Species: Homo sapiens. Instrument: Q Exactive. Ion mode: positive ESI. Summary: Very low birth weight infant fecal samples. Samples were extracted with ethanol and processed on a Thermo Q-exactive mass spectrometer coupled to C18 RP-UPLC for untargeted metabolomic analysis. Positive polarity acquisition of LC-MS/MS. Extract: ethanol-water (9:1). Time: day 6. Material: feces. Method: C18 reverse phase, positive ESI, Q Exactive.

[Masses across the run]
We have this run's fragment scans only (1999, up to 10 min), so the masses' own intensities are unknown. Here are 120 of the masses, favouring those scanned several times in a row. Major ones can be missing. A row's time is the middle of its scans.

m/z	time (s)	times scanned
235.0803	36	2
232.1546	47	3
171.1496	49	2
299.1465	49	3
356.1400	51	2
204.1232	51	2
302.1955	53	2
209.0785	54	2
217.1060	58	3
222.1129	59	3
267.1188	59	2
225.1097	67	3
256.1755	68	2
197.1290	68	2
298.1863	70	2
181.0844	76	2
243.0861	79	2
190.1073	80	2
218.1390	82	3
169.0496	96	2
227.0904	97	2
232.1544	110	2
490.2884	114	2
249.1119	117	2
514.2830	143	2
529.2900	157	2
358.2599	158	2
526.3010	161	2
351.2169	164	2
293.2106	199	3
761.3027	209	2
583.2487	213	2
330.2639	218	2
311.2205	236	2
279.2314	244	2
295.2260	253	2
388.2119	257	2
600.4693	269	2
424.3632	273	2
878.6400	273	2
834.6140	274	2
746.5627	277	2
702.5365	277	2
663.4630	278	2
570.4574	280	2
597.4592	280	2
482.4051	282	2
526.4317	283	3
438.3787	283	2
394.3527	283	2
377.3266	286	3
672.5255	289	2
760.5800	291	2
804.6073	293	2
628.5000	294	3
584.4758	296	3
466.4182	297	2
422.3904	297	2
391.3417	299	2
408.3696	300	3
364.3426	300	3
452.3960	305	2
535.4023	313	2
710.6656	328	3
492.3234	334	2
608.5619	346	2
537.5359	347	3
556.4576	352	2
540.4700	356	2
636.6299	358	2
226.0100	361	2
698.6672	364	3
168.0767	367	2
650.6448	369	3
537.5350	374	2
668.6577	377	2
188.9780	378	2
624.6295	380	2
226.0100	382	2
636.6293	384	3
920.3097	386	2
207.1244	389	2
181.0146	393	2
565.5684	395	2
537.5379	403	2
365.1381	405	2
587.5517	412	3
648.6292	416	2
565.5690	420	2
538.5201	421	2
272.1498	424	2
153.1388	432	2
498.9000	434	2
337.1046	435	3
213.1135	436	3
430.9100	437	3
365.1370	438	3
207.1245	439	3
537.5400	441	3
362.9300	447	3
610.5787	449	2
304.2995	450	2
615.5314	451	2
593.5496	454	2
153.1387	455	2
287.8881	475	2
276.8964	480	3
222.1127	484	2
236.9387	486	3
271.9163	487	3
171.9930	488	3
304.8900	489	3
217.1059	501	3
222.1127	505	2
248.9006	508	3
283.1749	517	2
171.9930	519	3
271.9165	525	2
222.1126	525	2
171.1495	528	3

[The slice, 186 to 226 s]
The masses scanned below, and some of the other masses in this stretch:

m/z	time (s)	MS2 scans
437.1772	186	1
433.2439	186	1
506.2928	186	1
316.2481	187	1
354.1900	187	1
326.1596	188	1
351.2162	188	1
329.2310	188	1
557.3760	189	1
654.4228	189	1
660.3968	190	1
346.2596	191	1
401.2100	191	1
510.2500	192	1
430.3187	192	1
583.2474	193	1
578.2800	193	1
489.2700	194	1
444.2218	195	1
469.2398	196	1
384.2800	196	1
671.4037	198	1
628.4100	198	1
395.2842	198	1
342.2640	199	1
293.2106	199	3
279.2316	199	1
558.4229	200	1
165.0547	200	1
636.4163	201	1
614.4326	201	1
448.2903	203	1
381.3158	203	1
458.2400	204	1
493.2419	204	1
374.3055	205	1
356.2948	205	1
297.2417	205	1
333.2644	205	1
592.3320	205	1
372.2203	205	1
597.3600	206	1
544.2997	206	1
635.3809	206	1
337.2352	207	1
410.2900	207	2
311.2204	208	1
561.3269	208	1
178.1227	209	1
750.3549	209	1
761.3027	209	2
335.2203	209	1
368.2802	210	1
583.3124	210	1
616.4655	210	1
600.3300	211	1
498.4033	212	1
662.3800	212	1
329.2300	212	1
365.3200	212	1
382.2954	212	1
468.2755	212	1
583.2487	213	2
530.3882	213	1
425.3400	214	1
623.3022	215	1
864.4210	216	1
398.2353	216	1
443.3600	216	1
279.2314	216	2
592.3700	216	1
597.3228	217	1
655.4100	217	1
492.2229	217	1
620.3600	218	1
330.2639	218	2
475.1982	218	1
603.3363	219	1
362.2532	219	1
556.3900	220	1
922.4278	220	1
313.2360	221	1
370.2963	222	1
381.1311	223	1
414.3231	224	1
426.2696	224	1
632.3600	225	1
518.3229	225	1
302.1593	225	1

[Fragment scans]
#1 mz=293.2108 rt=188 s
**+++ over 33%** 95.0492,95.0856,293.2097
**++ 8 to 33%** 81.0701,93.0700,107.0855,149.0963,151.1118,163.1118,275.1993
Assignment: Ion formula C18H29O3+; adduct and structure open.
Peak formulas, by exact mass: 293.2097 precursor; 275.1993 C18H27O2+ (loss of H2O); 163.1118 C11H15O+; 151.1118 C10H15O+; 149.0963 C10H13O+; 107.0855 C8H11+; 95.0856 C7H11+; 95.0492 C6H7O+; 93.0700 C7H9+; 81.0701 C6H9+

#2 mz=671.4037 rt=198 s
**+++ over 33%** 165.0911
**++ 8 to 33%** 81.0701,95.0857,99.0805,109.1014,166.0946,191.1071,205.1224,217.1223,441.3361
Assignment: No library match. Ranked ion formulas (unconfirmed): C35H59O12+, score 0.08. By mass alone: 109.1014 C8H13+, 95.0857 C7H11+, 81.0701 C6H9+.

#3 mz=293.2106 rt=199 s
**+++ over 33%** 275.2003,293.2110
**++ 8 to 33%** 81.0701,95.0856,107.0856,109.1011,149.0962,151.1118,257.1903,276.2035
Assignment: Ion formula C18H29O3+; adduct and structure open.
Peak formulas, by exact mass: 293.2110 precursor; 275.2003 C18H27O2+ (loss of H2O); 257.1903 C18H25O+ (loss of 2 H2O); 151.1118 C10H15O+; 149.0962 C10H13O+; 109.1011 C8H13+; 107.0856 C8H11+; 95.0856 C7H11+; 81.0701 C6H9+

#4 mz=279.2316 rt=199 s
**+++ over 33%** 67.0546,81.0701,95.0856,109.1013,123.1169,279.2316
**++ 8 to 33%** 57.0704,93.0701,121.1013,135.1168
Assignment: Ion formula C18H31O2+; adduct and structure open.
Peak formulas, by exact mass: 279.2316 precursor; 135.1168 C10H15+; 123.1169 C9H15+; 121.1013 C9H13+; 109.1013 C8H13+; 95.0856 C7H11+; 93.0701 C7H9+; 81.0701 C6H9+; 67.0546 C5H7+; 57.0704 C4H9+

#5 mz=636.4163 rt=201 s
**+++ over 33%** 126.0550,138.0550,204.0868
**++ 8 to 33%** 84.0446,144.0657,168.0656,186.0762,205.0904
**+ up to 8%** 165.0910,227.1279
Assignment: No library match. Formula: undetermined. By mass alone: 144.0657 C6H10NO3+, 84.0446 C4H6NO+.

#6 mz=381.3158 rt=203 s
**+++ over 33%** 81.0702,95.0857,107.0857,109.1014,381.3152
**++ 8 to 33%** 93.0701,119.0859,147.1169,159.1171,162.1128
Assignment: Ion formula C27H41O+; adduct and structure open. May be an in-source fragment.
Peak formulas, by exact mass: 381.3152 precursor; 159.1171 C12H15+; 147.1169 C11H15+; 119.0859 C9H11+; 109.1014 C8H13+; 107.0857 C8H11+; 95.0857 C7H11+; 93.0701 C7H9+; 81.0702 C6H9+

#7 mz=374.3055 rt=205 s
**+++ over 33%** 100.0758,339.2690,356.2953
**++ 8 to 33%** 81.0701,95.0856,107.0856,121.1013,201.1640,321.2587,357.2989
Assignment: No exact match. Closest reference: ChenoDeoxyCholic acid, CC(CCC(=O)O)C1CCC2C3C(O)CC4CC(O)CCC4(C)C3CCC12C ([M+H-H2O]+ 375.2894), shifted by -0.9840 (+HN -O). Ion formula C24H40NO2+. Treat the relationship as a lead only.
Peak formulas, by exact mass: 356.2953 C24H38NO+ (loss of H2O); 339.2690 C24H35O+ (loss of H2O + NH3); 321.2587 C24H33+ (loss of 2 H2O + NH3); 201.1640 C15H21+; 121.1013 C9H13+; 107.0856 C8H11+; 100.0758 C5H10NO+; 95.0856 C7H11+; 81.0701 C6H9+

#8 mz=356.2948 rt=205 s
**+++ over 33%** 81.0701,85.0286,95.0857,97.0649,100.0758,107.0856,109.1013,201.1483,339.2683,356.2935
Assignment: Ion formula C24H38NO+; adduct and structure open. This ion alone may not settle the call.
Peak formulas, by exact mass: 356.2935 precursor; 339.2683 C24H35O+ (loss of NH3); 109.1013 C8H13+; 107.0856 C8H11+; 100.0758 C5H10NO+; 97.0649 C6H9O+; 95.0857 C7H11+; 81.0701 C6H9+

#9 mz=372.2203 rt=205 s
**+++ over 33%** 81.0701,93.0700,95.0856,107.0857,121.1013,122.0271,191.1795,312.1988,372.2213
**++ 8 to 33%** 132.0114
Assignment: C19H34NO4S+; most likely C19H33NO4S as [M+H]+. No structure assigned.
Peak formulas, by exact mass: 372.2213 precursor; 312.1988 C17H30NO2S+ (loss of C2H4O2); 191.1795 C14H23+; 132.0114 C4H6NO2S+; 122.0271 C3H8NO2S+; 121.1013 C9H13+; 107.0857 C8H11+; 95.0856 C7H11+; 93.0700 C7H9+; 81.0701 C6H9+

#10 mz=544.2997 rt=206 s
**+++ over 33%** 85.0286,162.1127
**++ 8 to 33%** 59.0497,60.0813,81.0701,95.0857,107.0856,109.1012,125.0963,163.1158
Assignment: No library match. Formula: undetermined. By mass alone: 162.1127 C7H16NO3+, 125.0963 C8H13O+, 109.1012 C8H13+, 107.0856 C8H11+, 95.0857 C7H11+, 85.0286 C4H5O2+, 81.0701 C6H9+, 60.0813 C3H10N+, 59.0497 C3H7O+.

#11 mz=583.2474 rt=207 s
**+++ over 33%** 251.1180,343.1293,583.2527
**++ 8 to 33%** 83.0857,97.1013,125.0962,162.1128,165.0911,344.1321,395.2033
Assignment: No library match. Formula: undetermined. By mass alone: 162.1128 C7H16NO3+, 125.0962 C8H13O+, 97.1013 C7H13+, 83.0857 C6H11+.

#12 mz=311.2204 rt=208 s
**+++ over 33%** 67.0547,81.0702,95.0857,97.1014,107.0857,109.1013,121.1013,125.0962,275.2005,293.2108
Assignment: Ion formula C18H31O4+; adduct and structure open.
Peak formulas, by exact mass: 293.2108 C18H29O3+ (loss of H2O); 275.2005 C18H27O2+ (loss of 2 H2O); 125.0962 C8H13O+; 121.1013 C9H13+; 109.1013 C8H13+; 107.0857 C8H11+; 97.1014 C7H13+; 95.0857 C7H11+; 81.0702 C6H9+; 67.0547 C5H7+

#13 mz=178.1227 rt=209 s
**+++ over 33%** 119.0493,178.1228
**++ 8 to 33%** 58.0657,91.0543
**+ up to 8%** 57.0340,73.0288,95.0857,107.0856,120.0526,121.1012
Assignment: Ion formula C11H16NO+; adduct and structure open.
Ranked candidates for C11H16NO [M]+: (3-formylphenyl)methyl-trimethylazanium, C[N+](C)(C)Cc1cccc(C=O)c1, p=34%; (2-formylphenyl)methyl-trimethylazanium, C[N+](C)(C)Cc1ccccc1C=O, p=27%; trimethyl(phenacyl)azanium, C[N+](C)(C)CC(=O)c1ccccc1, p=16%; (4-formylphenyl)methyl-trimethylazanium, C[N+](C)(C)Cc1ccc(C=O)cc1, p=4%; something else, p=19%
Peak formulas, by exact mass: 178.1228 precursor; 121.1012 C9H13+ (loss of C2H3NO); 119.0493 C8H7O+ (loss of C3H9N); 107.0856 C8H11+ (loss of C3H5NO); 95.0857 C7H11+ (loss of C4H5NO); 91.0543 C7H7+ (loss of C4H9NO); 58.0657 C3H8N+; 57.0340 C3H5O+

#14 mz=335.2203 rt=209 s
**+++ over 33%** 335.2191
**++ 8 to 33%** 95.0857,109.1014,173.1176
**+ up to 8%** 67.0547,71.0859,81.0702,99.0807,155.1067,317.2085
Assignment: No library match. Ranked ion formulas (unconfirmed): C20H31O4+, score 0.87; C18H32NaO4+, score 0.10. Under C20H31O4+: assigned ions: 173.1176 C9H17O3+, 155.1067 C9H15O2+, 109.1014 C8H13+, 99.0807 C6H11O+, 95.0857 C7H11+, 81.0702 C6H9+, 71.0859 C5H11+, 67.0547 C5H7+.

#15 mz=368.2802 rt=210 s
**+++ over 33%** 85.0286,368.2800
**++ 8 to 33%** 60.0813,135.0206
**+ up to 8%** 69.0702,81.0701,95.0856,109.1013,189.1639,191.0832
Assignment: Ion formula C21H38NO4+; adduct and structure open. Class: Fatty Acyls.
Peak formulas, by exact mass: 368.2800 precursor; 189.1639 C14H21+; 109.1013 C8H13+; 95.0856 C7H11+; 85.0286 C4H5O2+; 81.0701 C6H9+; 69.0702 C5H9+; 60.0813 C3H10N+

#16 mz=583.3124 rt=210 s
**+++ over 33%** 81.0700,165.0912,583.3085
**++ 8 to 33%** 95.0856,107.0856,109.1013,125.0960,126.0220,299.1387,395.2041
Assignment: Ion formula probably C28H48NaO11+.
Peak formulas, by exact mass: 583.3085 precursor; 395.2041 C19H32NaO7+; 165.0912 C10H13O2+; 125.0960 C8H13O+; 109.1013 C8H13+; 107.0856 C8H11+; 95.0856 C7H11+; 81.0700 C6H9+

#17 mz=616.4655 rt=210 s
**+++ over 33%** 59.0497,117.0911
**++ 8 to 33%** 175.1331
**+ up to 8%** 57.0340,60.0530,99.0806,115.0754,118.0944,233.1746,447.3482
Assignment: Likely PPG (10), CC(O)COC(C)COC(C)COC(C)COC(C)COC(C)COC(C)COC(C)COC(C)COC(C)CO (C30H62O11, [M+NH4]+).
Ranked candidates for C30H62O11 [M+NH4]+: PPG (10), CC(O)COC(C)COC(C)COC(C)COC(C)COC(C)COC(C)COC(C)COC(C)COC(C)CO, p=81%; CC(O)COC(C)COC(C)COC(C)COC(C)COCC(C)OCC(C)OCC(C)OCC(C)OCC(C)O, p=6%; something else, p=13%
Peak formulas, by exact mass: 233.1746 C12H25O4+; 175.1331 C9H19O3+; 117.0911 C6H13O2+; 115.0754 C6H11O2+; 59.0497 C3H7O+; 57.0340 C3H5O+

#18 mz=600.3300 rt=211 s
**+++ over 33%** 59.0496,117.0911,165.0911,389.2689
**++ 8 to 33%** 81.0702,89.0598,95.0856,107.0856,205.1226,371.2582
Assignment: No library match. Ranked ion formulas (unconfirmed): C30H51NO9P+, score 0.40. By mass alone: 107.0856 C8H11+, 95.0856 C7H11+, 89.0598 C4H9O2+, 81.0702 C6H9+, 59.0496 C3H7O+.

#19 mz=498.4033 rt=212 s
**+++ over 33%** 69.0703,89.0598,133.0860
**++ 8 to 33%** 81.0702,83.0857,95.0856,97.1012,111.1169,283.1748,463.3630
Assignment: C25H56NO8+; most likely C25H52O8 as [M+NH4]+. No structure assigned.
Ranked candidates for C25H52O8 [M+NH4]+: CCCCCCCCCCCC(O)COCCOCCOCCOCCOCCOCCO (in silico), p=10%; CCCCCCCCCCCOCCOCCOCCOCCOCCOCCOCCO, p=4%; something else, p=86%
Peak formulas, by exact mass: 463.3630 C25H51O7+ (loss of H2O + NH3); 283.1748 C12H27O7+; 133.0860 C6H13O3+; 111.1169 C8H15+; 97.1012 C7H13+; 95.0856 C7H11+; 89.0598 C4H9O2+; 83.0857 C6H11+; 81.0702 C6H9+; 69.0703 C5H9+

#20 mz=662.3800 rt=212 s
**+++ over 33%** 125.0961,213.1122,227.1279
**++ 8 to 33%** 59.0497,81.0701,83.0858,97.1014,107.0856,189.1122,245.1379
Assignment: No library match. Formula: undetermined. By mass alone: 107.0856 C8H11+, 97.1014 C7H13+, 83.0858 C6H11+, 81.0701 C6H9+, 59.0497 C3H7O+.

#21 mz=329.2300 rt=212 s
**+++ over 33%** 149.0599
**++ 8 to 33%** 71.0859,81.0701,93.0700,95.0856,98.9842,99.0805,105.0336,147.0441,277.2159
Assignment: Ion formula probably C18H33O5+.
Peak formulas, by exact mass: 149.0599 C9H9O2+; 147.0441 C9H7O2+; 105.0336 C7H5O+; 99.0805 C6H11O+; 95.0856 C7H11+; 93.0700 C7H9+; 81.0701 C6H9+; 71.0859 C5H11+

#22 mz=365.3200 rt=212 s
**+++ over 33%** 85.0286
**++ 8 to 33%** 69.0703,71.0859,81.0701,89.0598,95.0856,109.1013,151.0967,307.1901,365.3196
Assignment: Ion formula probably C27H41+. This ion alone may not settle the call.

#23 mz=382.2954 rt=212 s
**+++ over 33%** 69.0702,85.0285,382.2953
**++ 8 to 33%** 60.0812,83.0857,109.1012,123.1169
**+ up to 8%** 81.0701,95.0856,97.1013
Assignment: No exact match. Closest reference: CAR 18:2 ([M+H]+ 424.3421), shifted by -42.0470 (-C3H6). Formula C22H39NO4, [M+H]+. Likely change: C3H6 fewer (shorter chain). The formula is firmer than the structure.
Peak formulas, by exact mass: 382.2953 precursor; 123.1169 C9H15+; 109.1012 C8H13+; 97.1013 C7H13+; 95.0856 C7H11+; 85.0285 C4H5O2+; 83.0857 C6H11+; 81.0701 C6H9+; 69.0702 C5H9+; 60.0812 C3H10N+

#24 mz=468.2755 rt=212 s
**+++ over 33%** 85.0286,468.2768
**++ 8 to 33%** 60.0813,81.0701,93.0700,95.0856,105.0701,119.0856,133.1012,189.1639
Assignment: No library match. Ranked ion formulas (unconfirmed): C28H38NO5+, score 0.71; C25H42NO5S+, score 0.23. Under C28H38NO5+: assigned product ions: 189.1639 C14H21+, 133.1012 C10H13+, 119.0856 C9H11+, 105.0701 C8H9+, 95.0856 C7H11+, 93.0700 C7H9+, 85.0286 C4H5O2+, 81.0701 C6H9+, 60.0813 C3H10N+.

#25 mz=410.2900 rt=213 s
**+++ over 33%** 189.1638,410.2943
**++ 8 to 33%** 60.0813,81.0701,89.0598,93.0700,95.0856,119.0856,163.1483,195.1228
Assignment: Level 3: CAR 16:3;O | C23H39NO5 | [M+H]+.
Peak formulas, by exact mass: 410.2943 precursor; 195.1228 C8H19O5+; 189.1638 C14H21+; 163.1483 C12H19+; 119.0856 C9H11+; 95.0856 C7H11+; 93.0700 C7H9+; 81.0701 C6H9+; 60.0813 C3H10N+

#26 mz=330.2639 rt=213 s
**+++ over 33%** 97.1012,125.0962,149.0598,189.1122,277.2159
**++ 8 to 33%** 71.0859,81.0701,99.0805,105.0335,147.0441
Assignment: C18H36NO4+; most likely C18H32O4 as [M+NH4]+. No structure assigned.
Peak formulas, by exact mass: 277.2159 C18H29O2+ (loss of 2 H2O + NH3); 189.1122 C9H17O4+; 149.0598 C9H9O2+; 125.0962 C8H13O+; 105.0335 C7H5O+; 99.0805 C6H11O+; 97.1012 C7H13+; 81.0701 C6H9+; 71.0859 C5H11+

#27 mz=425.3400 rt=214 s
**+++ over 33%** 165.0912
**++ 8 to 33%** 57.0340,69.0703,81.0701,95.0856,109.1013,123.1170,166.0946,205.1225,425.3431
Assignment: Tentatively alpha-Tocotrienol, CC(C)=CCCC(C)=CCCC(C)=CCCC1(C)CCc2c(C)c(O)c(C)c(C)c2O1 (C29H44O2, [M+H]+). Class: Prenol lipids.
Ranked candidates for C29H44O2 [M+H]+: alpha-Tocotrienol, CC(C)=CCCC(C)=CCCC(C)=CCCC1(C)CCc2c(C)c(O)c(C)c(C)c2O1, p=64%; C=CC(=C(C)CCC=C(C)CCCC(C)C)C1(C)CCc2c(C)c(O)c(C)c(C)c2O1, p=3%; something else, p=33%
Peak formulas, by exact mass: 425.3431 precursor; 205.1225 C13H17O2+; 165.0912 C10H13O2+; 123.1170 C9H15+; 109.1013 C8H13+; 95.0856 C7H11+; 81.0701 C6H9+; 69.0703 C5H9+; 57.0340 C3H5O+

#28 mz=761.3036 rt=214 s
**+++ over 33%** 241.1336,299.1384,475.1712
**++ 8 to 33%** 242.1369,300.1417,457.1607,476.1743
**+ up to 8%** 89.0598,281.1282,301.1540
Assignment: C39H45N4O12+; most likely C39H44N4O12 as [M+H]+. No structure assigned. Class: Tetrapyrroles and derivatives.
Ranked candidates for C39H44N4O12 [M+H]+: Bilirubin glucuronide, C=CC1=C(C)C(=Cc2[nH]c(Cc3[nH]c(C=C4NC(=O)C(C)=C4C=C)c(C)c3CCC(=O)O)c(CCC(=O)OC3OC(C(=O)O)C(O)C(O)C3O)c2C)NC1=O, p=25%; mono(glucosyluronic acid)bilirubin, C=CC1=C(C)C(=Cc2[nH]c(Cc3[nH]c(C=C4NC(=O)C(C)=C4C=C)c(C)c3CCC(=O)OC3OC(C(=O)O)C(O)C(O)C3O)c(CCC(=O)O)c2C)NC1=O, p=21%; C=CC1=C(C)C(=Cc2[nH]c(Cc3[nH]c(C=C4NC(=O)C(C)=C4C=C)c(C)c3CCC(=O)O)c(CCC(=O)OC3C(O)OC(C(=O)O)C(O)C3O)c2C)NC1=O, p=6%; something else, p=48%
Peak formulas, by exact mass: 475.1712 C23H27N2O9+; 457.1607 C23H25N2O8+; 301.1540 C17H21N2O3+; 299.1384 C17H19N2O3+; 281.1282 C17H17N2O2+; 241.1336 C15H17N2O+; 89.0598 C4H9O2+

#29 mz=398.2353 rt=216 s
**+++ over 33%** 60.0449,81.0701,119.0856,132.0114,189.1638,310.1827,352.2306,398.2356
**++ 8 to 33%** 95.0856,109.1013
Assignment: Ion formula probably C21H36NO4S+.
Peak formulas, by exact mass: 398.2356 precursor; 352.2306 C20H34NO2S+ (loss of CH2O2); 310.1827 C17H28NO2S+ (loss of C4H8O2); 189.1638 C14H21+; 132.0114 C4H6NO2S+; 119.0856 C9H11+; 109.1013 C8H13+; 95.0856 C7H11+; 81.0701 C6H9+; 60.0449 C2H6NO+

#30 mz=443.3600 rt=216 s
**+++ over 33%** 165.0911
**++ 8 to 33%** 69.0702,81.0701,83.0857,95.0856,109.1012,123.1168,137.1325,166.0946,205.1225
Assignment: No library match. Ranked ion formulas (unconfirmed): C23H47N4O4+, score 0.80. Top candidate: [M+H]+ of C23H46N4O4. Under C23H47N4O4+: fragments: 205.1225 C13H17O2+, 165.0911 C10H13O2+, 137.1325 C10H17+, 123.1168 C9H15+, 109.1012 C8H13+, 95.0856 C7H11+, 83.0857 C6H11+, 81.0701 C6H9+, 69.0702 C5H9+.

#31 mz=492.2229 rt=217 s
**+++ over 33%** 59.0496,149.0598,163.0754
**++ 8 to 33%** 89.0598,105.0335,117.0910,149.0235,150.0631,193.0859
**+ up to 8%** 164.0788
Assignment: C25H34NO9+; most likely C25H30O9 as [M+NH4]+. No structure assigned.
Peak formulas, by exact mass: 193.0859 C11H13O3+; 163.0754 C10H11O2+; 149.0598 C9H9O2+; 149.0235 C8H5O3+; 117.0910 C6H13O2+; 105.0335 C7H5O+; 89.0598 C4H9O2+; 59.0496 C3H7O+

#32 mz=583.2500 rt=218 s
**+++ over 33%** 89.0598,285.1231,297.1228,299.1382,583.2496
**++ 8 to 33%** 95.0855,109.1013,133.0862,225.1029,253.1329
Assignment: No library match. Ranked ion formulas (unconfirmed): C27H39N2O12+, score 0.21. By mass alone: 133.0862 C6H13O3+, 109.1013 C8H13+, 95.0855 C7H11+, 89.0598 C4H9O2+.

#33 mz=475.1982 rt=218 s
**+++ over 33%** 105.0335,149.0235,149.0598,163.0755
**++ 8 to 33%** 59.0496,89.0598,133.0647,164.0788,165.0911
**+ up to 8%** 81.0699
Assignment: Elutes with scan 31, and the two masses fit one molecule, C25H30O9, as [M+NH4]+ there and [M+H]+ here. Tentatively O=C(OCCOCCOCCOCCOCCOC(=O)c1ccccc1)C(=O)c1ccccc1 or a related isomer (C25H30O9, [M+H]+).
Ranked candidates for C25H30O9 [M+H]+: O=C(OCCOCCOCCOCCOCCOC(=O)c1ccccc1)C(=O)c1ccccc1, p=16%; something else, p=84%
Peak formulas, by exact mass: 165.0911 C10H13O2+; 163.0755 C10H11O2+; 149.0598 C9H9O2+; 149.0235 C8H5O3+; 133.0647 C9H9O+; 105.0335 C7H5O+; 89.0598 C4H9O2+; 81.0699 C6H9+; 59.0496 C3H7O+

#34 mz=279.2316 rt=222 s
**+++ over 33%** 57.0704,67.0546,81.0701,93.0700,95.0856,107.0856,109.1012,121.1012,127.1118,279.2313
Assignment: Ion formula C18H31O2+; adduct and structure open.
Peak formulas, by exact mass: 279.2313 precursor; 127.1118 C8H15O+; 121.1012 C9H13+; 109.1012 C8H13+; 107.0856 C8H11+; 95.0856 C7H11+; 93.0700 C7H9+; 81.0701 C6H9+; 67.0546 C5H7+; 57.0704 C4H9+

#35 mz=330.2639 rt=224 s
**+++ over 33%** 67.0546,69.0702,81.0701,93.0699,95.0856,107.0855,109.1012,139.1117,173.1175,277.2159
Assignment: C18H36NO4+; most likely C18H32O4 as [M+NH4]+. No structure assigned.
Peak formulas, by exact mass: 277.2159 C18H29O2+ (loss of 2 H2O + NH3); 173.1175 C9H17O3+; 139.1117 C9H15O+; 109.1012 C8H13+; 107.0855 C8H11+; 95.0856 C7H11+; 93.0699 C7H9+; 81.0701 C6H9+; 69.0702 C5H9+; 67.0546 C5H7+

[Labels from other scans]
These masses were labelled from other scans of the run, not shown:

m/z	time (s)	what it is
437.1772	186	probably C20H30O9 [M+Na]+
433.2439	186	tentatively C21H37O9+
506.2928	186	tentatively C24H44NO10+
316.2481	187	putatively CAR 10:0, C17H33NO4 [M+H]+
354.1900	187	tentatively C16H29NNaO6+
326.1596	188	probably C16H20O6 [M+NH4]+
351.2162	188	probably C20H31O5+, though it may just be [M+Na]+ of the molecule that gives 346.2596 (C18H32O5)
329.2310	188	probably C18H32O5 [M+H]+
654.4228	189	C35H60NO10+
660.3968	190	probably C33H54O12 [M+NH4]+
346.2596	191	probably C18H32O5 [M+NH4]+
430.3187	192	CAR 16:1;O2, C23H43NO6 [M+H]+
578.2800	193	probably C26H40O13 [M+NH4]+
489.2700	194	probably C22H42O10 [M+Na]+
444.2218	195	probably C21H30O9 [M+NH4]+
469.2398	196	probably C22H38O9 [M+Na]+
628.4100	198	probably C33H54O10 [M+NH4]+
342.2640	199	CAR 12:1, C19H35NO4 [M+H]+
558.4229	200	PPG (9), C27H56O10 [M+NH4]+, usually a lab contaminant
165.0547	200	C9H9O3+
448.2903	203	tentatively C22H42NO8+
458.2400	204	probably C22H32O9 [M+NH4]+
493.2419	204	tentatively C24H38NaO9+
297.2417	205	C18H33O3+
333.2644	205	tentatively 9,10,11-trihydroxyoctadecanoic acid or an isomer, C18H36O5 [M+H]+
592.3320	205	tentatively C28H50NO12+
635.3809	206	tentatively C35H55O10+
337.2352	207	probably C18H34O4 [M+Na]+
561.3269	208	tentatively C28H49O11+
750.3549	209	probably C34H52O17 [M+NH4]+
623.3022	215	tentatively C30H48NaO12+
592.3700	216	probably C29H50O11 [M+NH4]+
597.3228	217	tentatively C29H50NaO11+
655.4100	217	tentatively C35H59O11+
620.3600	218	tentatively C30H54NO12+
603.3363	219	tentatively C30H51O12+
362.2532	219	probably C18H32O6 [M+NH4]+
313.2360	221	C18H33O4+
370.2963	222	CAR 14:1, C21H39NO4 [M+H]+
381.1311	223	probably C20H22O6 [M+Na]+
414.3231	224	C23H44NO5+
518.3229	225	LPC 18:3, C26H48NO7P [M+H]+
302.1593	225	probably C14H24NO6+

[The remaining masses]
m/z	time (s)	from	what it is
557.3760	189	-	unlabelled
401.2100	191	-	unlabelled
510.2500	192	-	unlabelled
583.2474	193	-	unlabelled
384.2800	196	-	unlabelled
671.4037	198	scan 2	unlabelled
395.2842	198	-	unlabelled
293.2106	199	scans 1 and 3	C18H29O3+
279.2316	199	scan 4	C18H31O2+
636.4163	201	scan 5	unlabelled
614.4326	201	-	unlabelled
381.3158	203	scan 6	C27H41O+
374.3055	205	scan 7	C24H40NO2+
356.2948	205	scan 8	probably C24H38NO+
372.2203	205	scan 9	probably C19H33NO4S [M+H]+
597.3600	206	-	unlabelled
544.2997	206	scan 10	unlabelled
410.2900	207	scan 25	CAR 16:3;O, C23H39NO5 [M+H]+
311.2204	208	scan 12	C18H31O4+
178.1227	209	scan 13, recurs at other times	C11H16NO+ (perhaps background, or a peak's tail)
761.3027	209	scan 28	probably C39H44N4O12 [M+H]+
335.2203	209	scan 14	unlabelled
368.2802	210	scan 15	C21H38NO4+
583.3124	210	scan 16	tentatively C28H48NaO11+
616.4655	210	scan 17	likely PPG (10), C30H62O11 [M+NH4]+, usually a lab contaminant
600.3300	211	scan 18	unlabelled
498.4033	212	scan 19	probably C25H52O8 [M+NH4]+
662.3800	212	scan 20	unlabelled
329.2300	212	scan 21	tentatively C18H33O5+
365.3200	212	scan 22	tentatively C27H41+
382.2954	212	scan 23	probably C22H39NO4 [M+H]+
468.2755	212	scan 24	unlabelled
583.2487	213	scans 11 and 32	unlabelled
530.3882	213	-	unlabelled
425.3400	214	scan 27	tentatively alpha-Tocotrienol, C29H44O2 [M+H]+
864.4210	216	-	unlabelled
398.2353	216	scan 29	tentatively C21H36NO4S+
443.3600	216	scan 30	unlabelled
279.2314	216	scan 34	C18H31O2+
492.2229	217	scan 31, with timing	probably [M+NH4]+ of the molecule that gives 475.1982 (C25H30O9), usually a lab contaminant
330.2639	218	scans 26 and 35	probably C18H32O4 [M+NH4]+
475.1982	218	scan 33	tentatively O=C(OCCOCCOCCOCCOCCOC(=O)c1ccccc1)C(=O)c1ccccc1 or an isomer, C25H30O9 [M+H]+, usually a lab contaminant
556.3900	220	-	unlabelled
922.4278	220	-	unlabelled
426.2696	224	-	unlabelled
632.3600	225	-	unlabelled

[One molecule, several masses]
- At 218 s, 2 masses probably come from one molecule, tentatively O=C(OCCOCCOCCOCCOCCOC(=O)c1ccccc1)C(=O)c1ccccc1 or an isomer (C25H30O9), usually a lab contaminant: 475.1982 [M+H]+ and 492.2229 [M+NH4]+.